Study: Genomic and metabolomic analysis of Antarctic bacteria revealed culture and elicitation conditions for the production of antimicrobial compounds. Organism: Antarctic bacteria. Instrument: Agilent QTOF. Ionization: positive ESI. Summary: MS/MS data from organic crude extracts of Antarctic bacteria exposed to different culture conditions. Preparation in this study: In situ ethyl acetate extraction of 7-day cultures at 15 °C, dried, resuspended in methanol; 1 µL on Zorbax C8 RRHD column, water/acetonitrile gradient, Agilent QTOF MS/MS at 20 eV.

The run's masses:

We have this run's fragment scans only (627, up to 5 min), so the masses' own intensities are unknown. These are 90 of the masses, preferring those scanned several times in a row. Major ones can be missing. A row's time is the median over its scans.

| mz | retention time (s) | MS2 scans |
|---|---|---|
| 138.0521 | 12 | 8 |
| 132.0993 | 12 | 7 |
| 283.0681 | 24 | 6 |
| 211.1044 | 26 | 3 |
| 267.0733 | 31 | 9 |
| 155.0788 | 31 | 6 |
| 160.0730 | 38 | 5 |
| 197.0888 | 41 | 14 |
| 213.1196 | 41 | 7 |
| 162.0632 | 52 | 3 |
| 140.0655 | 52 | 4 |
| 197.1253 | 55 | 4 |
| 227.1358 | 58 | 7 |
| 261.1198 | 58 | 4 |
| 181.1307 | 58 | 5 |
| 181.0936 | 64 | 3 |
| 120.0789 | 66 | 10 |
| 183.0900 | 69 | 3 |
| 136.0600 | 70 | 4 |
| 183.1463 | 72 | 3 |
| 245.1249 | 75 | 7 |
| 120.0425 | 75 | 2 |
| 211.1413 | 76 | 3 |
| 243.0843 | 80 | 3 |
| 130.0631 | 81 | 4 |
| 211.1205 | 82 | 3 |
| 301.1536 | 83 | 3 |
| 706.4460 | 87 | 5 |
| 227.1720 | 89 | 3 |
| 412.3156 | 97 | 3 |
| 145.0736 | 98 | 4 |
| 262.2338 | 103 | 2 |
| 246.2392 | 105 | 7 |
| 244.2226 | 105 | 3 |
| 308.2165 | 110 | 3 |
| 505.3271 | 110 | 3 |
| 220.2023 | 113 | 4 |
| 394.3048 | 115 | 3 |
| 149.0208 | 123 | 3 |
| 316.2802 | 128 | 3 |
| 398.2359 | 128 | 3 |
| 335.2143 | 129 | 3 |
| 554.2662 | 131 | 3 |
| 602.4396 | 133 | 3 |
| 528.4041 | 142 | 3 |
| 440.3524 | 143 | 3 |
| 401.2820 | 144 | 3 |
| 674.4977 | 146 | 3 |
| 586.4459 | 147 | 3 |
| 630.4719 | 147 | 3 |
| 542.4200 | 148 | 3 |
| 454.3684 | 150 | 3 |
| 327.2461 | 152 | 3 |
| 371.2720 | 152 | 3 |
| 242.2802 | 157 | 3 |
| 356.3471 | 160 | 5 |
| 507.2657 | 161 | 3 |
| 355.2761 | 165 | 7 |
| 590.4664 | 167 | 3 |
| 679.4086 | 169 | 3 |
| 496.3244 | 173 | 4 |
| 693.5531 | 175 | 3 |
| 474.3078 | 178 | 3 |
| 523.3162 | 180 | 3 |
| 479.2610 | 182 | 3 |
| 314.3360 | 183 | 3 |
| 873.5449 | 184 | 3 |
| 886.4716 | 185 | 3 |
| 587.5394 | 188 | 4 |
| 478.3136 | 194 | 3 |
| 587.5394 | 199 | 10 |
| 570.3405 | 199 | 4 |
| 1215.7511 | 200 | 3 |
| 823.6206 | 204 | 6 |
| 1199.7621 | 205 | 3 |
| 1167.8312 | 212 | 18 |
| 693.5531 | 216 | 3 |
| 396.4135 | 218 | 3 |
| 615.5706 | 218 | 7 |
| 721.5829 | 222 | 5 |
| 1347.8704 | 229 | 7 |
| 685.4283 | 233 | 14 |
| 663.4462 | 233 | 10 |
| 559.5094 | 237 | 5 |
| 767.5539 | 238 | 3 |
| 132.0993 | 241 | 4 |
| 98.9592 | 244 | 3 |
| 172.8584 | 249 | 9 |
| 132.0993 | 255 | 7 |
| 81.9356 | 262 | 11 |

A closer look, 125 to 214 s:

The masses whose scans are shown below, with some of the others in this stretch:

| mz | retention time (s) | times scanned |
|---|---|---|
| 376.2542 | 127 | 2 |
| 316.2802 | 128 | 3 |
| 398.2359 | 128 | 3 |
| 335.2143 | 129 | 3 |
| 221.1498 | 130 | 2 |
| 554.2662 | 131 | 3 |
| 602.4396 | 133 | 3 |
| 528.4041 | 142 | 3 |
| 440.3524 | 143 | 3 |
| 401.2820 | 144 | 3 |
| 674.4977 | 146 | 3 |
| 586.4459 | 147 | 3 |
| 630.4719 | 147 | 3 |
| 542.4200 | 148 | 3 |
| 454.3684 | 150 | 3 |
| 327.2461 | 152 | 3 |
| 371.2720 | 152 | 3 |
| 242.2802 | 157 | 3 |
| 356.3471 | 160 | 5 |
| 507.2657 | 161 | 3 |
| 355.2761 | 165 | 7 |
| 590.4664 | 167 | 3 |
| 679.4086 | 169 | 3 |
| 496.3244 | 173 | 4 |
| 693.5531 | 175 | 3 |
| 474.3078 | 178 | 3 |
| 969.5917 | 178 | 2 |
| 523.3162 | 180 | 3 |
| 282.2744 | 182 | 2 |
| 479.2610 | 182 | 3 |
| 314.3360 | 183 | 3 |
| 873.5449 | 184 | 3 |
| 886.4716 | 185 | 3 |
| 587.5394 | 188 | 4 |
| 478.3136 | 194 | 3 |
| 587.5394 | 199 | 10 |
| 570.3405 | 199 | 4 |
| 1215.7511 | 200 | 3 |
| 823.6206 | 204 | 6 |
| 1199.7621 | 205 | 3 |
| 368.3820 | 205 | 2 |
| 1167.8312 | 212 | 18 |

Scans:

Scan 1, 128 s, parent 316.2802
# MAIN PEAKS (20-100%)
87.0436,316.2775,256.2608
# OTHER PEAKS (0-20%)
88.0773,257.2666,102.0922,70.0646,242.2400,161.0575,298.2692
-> Composition C18H38NO3+; not identified further. A better scan would help confirm this.
Assigned peaks: 256.2608 = C16H34NO+ (C2H4O2 lost) | 102.0922 = C5H12NO+ | 87.0436 = C4H7O2+ | 70.0646 = C4H8N+

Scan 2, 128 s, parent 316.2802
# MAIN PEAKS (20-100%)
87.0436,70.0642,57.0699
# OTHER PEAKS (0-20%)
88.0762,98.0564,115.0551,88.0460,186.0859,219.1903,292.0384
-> Ion C18H38NO3+, likely [M+H]+ of C18H37NO3; structure open. A better scan would help confirm this.
Assigned peaks: 88.0762 = C4H10NO+ | 87.0436 = C4H7O2+ | 70.0642 = C4H8N+ | 57.0699 = C4H9+
Candidates for C18H34O3 [M+NH4]+, with the chance of each: FA 18:1+1O, CCCCCCCCC1OC1CCCCCCCC(=O)O 0.16 | none of these 0.84

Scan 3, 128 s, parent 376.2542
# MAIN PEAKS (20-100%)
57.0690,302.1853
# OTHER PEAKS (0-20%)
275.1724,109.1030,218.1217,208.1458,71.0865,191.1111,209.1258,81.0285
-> [M+H]+ of C21H33N3O3; best candidate, uncertain: CC(C)(C)C(=O)Nc1cc(NC(=O)C(C)(C)C)cc(NC(=O)C(C)(C)C)c1. A better scan would help confirm this.
Assigned peaks: 302.1853 = C17H24N3O2+ (C4H10O lost) | 275.1724 = C16H23N2O2+ | 209.1258 = C11H17N2O2+ | 71.0865 = C5H11+ | 57.0690 = C4H9+
Candidates for C21H33N3O3 [M+H]+, with the chance of each: CC(C)(C)C(=O)Nc1cc(NC(=O)C(C)(C)C)cc(NC(=O)C(C)(C)C)c1 0.60 | none of these 0.40

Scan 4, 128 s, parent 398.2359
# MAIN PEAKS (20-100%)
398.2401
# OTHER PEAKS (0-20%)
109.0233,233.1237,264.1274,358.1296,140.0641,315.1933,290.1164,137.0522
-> Comes out with scan 3, and the two masses fit one molecule, C21H33N3O3, as [M+H]+ there and [M+Na]+ here. That would make the ion C21H33N3NaO3+.
Assigned peaks: 398.2401 = precursor | 233.1237 = C11H18N2NaO2+

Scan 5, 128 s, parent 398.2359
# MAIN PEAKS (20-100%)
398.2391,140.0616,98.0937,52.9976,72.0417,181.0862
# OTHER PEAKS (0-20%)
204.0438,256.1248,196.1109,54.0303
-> Elutes with scan 3, and the two masses fit one molecule, C21H33N3O3, as [M+H]+ there and [M+Na]+ here. The ion is then C21H33N3NaO3+.

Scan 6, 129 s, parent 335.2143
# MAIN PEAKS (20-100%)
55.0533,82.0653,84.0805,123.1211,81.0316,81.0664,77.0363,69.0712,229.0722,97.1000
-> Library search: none. No confident formula. By mass alone: 97.1000 C7H13+, 84.0805 C5H10N+, 82.0653 C5H8N+, 69.0712 C5H9+, 55.0533 C4H7+.

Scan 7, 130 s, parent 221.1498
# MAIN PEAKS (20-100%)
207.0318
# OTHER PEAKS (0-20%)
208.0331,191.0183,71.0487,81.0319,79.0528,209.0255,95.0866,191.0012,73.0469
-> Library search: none. No confident formula.

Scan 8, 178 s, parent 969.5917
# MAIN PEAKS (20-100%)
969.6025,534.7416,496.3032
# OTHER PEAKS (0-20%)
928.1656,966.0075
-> Ion formula probably C56H88N2NaO6P2+. Another ion of the same compound would help confirm this.

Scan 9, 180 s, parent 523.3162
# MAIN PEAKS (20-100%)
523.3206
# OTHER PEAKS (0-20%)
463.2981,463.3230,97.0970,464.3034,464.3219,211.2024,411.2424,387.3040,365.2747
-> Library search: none. No confident formula. Losses from the precursor: C2H4O2 to 463.2981.

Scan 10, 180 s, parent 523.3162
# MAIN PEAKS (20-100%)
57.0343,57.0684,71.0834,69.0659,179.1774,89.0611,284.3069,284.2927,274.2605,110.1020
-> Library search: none. No confident formula. By mass alone: 57.0684 C4H9+, 57.0343 C3H5O+.

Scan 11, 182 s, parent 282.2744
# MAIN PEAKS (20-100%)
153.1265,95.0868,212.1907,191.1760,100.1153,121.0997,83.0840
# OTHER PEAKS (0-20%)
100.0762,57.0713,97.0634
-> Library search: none. No confident formula. By mass alone: 57.0713 C4H9+.

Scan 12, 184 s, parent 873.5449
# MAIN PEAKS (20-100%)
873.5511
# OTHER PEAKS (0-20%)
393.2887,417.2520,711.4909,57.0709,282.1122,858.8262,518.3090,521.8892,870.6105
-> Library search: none. No confident formula. Losses from the precursor: C6H10O5 to 711.4909. By mass alone: 57.0709 C4H9+.

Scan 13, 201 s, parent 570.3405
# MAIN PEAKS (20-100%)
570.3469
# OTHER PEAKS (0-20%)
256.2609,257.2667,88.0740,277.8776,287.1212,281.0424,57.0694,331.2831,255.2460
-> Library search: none. No confident formula. By mass alone: 88.0740 C4H10NO+, 57.0694 C4H9+.

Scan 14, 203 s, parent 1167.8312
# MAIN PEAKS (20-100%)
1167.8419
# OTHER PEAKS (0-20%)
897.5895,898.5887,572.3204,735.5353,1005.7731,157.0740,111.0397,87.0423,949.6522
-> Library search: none. No confident formula. Losses from the precursor: C6H10O5 to 1005.7731. By mass alone: 87.0423 C4H7O2+.

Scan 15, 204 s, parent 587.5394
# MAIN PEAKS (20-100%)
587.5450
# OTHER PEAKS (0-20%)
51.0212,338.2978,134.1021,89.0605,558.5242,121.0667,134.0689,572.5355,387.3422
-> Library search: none. No confident formula. By mass alone: 89.0605 C4H9O2+.

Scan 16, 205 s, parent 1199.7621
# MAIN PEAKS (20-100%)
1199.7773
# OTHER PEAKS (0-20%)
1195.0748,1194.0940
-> Ion formula probably C73H108NaO12+. A better scan would help confirm this.

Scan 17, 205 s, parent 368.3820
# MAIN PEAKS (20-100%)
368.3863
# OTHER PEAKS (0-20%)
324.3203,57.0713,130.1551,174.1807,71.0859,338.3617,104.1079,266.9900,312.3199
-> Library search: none. No confident formula. Losses from the precursor: C4H8 to 312.3199. By mass alone: 104.1079 C5H14NO+, 71.0859 C5H11+, 57.0713 C4H9+.

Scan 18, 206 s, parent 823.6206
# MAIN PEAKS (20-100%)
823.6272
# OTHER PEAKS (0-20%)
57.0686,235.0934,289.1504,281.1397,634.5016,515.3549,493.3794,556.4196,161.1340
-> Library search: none. No confident formula. By mass alone: 57.0686 C4H9+.

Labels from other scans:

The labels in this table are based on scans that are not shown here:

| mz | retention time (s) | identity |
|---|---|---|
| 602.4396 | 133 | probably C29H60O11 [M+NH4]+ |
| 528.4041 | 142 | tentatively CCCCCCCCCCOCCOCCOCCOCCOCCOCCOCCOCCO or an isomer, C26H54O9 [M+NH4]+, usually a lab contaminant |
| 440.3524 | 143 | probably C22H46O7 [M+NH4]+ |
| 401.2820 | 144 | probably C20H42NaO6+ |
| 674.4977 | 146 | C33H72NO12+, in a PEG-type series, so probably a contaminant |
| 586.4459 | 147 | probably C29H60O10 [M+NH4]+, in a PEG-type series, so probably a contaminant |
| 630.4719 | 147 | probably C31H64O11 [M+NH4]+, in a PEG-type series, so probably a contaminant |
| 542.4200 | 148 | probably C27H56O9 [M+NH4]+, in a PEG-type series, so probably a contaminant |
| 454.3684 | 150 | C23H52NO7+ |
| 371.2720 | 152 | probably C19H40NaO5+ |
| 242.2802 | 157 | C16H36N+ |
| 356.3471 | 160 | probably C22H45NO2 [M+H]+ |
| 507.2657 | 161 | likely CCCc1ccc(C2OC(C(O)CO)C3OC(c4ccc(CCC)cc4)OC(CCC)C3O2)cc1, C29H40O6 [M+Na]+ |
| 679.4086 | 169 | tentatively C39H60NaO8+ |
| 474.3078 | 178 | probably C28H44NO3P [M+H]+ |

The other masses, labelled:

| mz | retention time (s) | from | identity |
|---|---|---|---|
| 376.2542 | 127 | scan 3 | tentatively CC(C)(C)C(=O)Nc1cc(NC(=O)C(C)(C)C)cc(NC(=O)C(C)(C)C)c1, C21H33N3O3 [M+H]+, usually a lab contaminant |
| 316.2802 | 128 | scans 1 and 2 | probably C18H37NO3 [M+H]+ |
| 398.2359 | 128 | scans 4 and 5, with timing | probably [M+Na]+ of the molecule that gives 376.2542 (C21H33N3O3), usually a lab contaminant |
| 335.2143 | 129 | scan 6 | unknown |
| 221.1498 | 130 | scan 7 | unknown |
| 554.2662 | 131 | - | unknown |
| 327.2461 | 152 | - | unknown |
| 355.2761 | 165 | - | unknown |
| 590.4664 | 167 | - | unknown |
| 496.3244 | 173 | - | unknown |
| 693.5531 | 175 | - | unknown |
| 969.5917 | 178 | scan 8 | tentatively C56H88N2NaO6P2+ |
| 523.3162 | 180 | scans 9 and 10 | unknown |
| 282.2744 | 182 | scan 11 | unknown |
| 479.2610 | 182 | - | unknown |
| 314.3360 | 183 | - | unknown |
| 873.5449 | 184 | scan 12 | unknown |
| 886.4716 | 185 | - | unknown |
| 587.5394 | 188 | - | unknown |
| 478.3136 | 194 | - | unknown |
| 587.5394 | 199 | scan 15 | unknown |
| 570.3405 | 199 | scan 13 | unknown |
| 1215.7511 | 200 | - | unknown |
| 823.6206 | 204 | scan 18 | unknown |
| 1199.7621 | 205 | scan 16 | tentatively C73H108NaO12+ |
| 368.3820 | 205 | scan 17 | unknown |
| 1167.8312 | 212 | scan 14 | unknown |

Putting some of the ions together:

- At 127 s, 2 masses probably come from one molecule, tentatively CC(C)(C)C(=O)Nc1cc(NC(=O)C(C)(C)C)cc(NC(=O)C(C)(C)C)c1 (C21H33N3O3), usually a lab contaminant: 376.2542 [M+H]+ and 398.2359 [M+Na]+.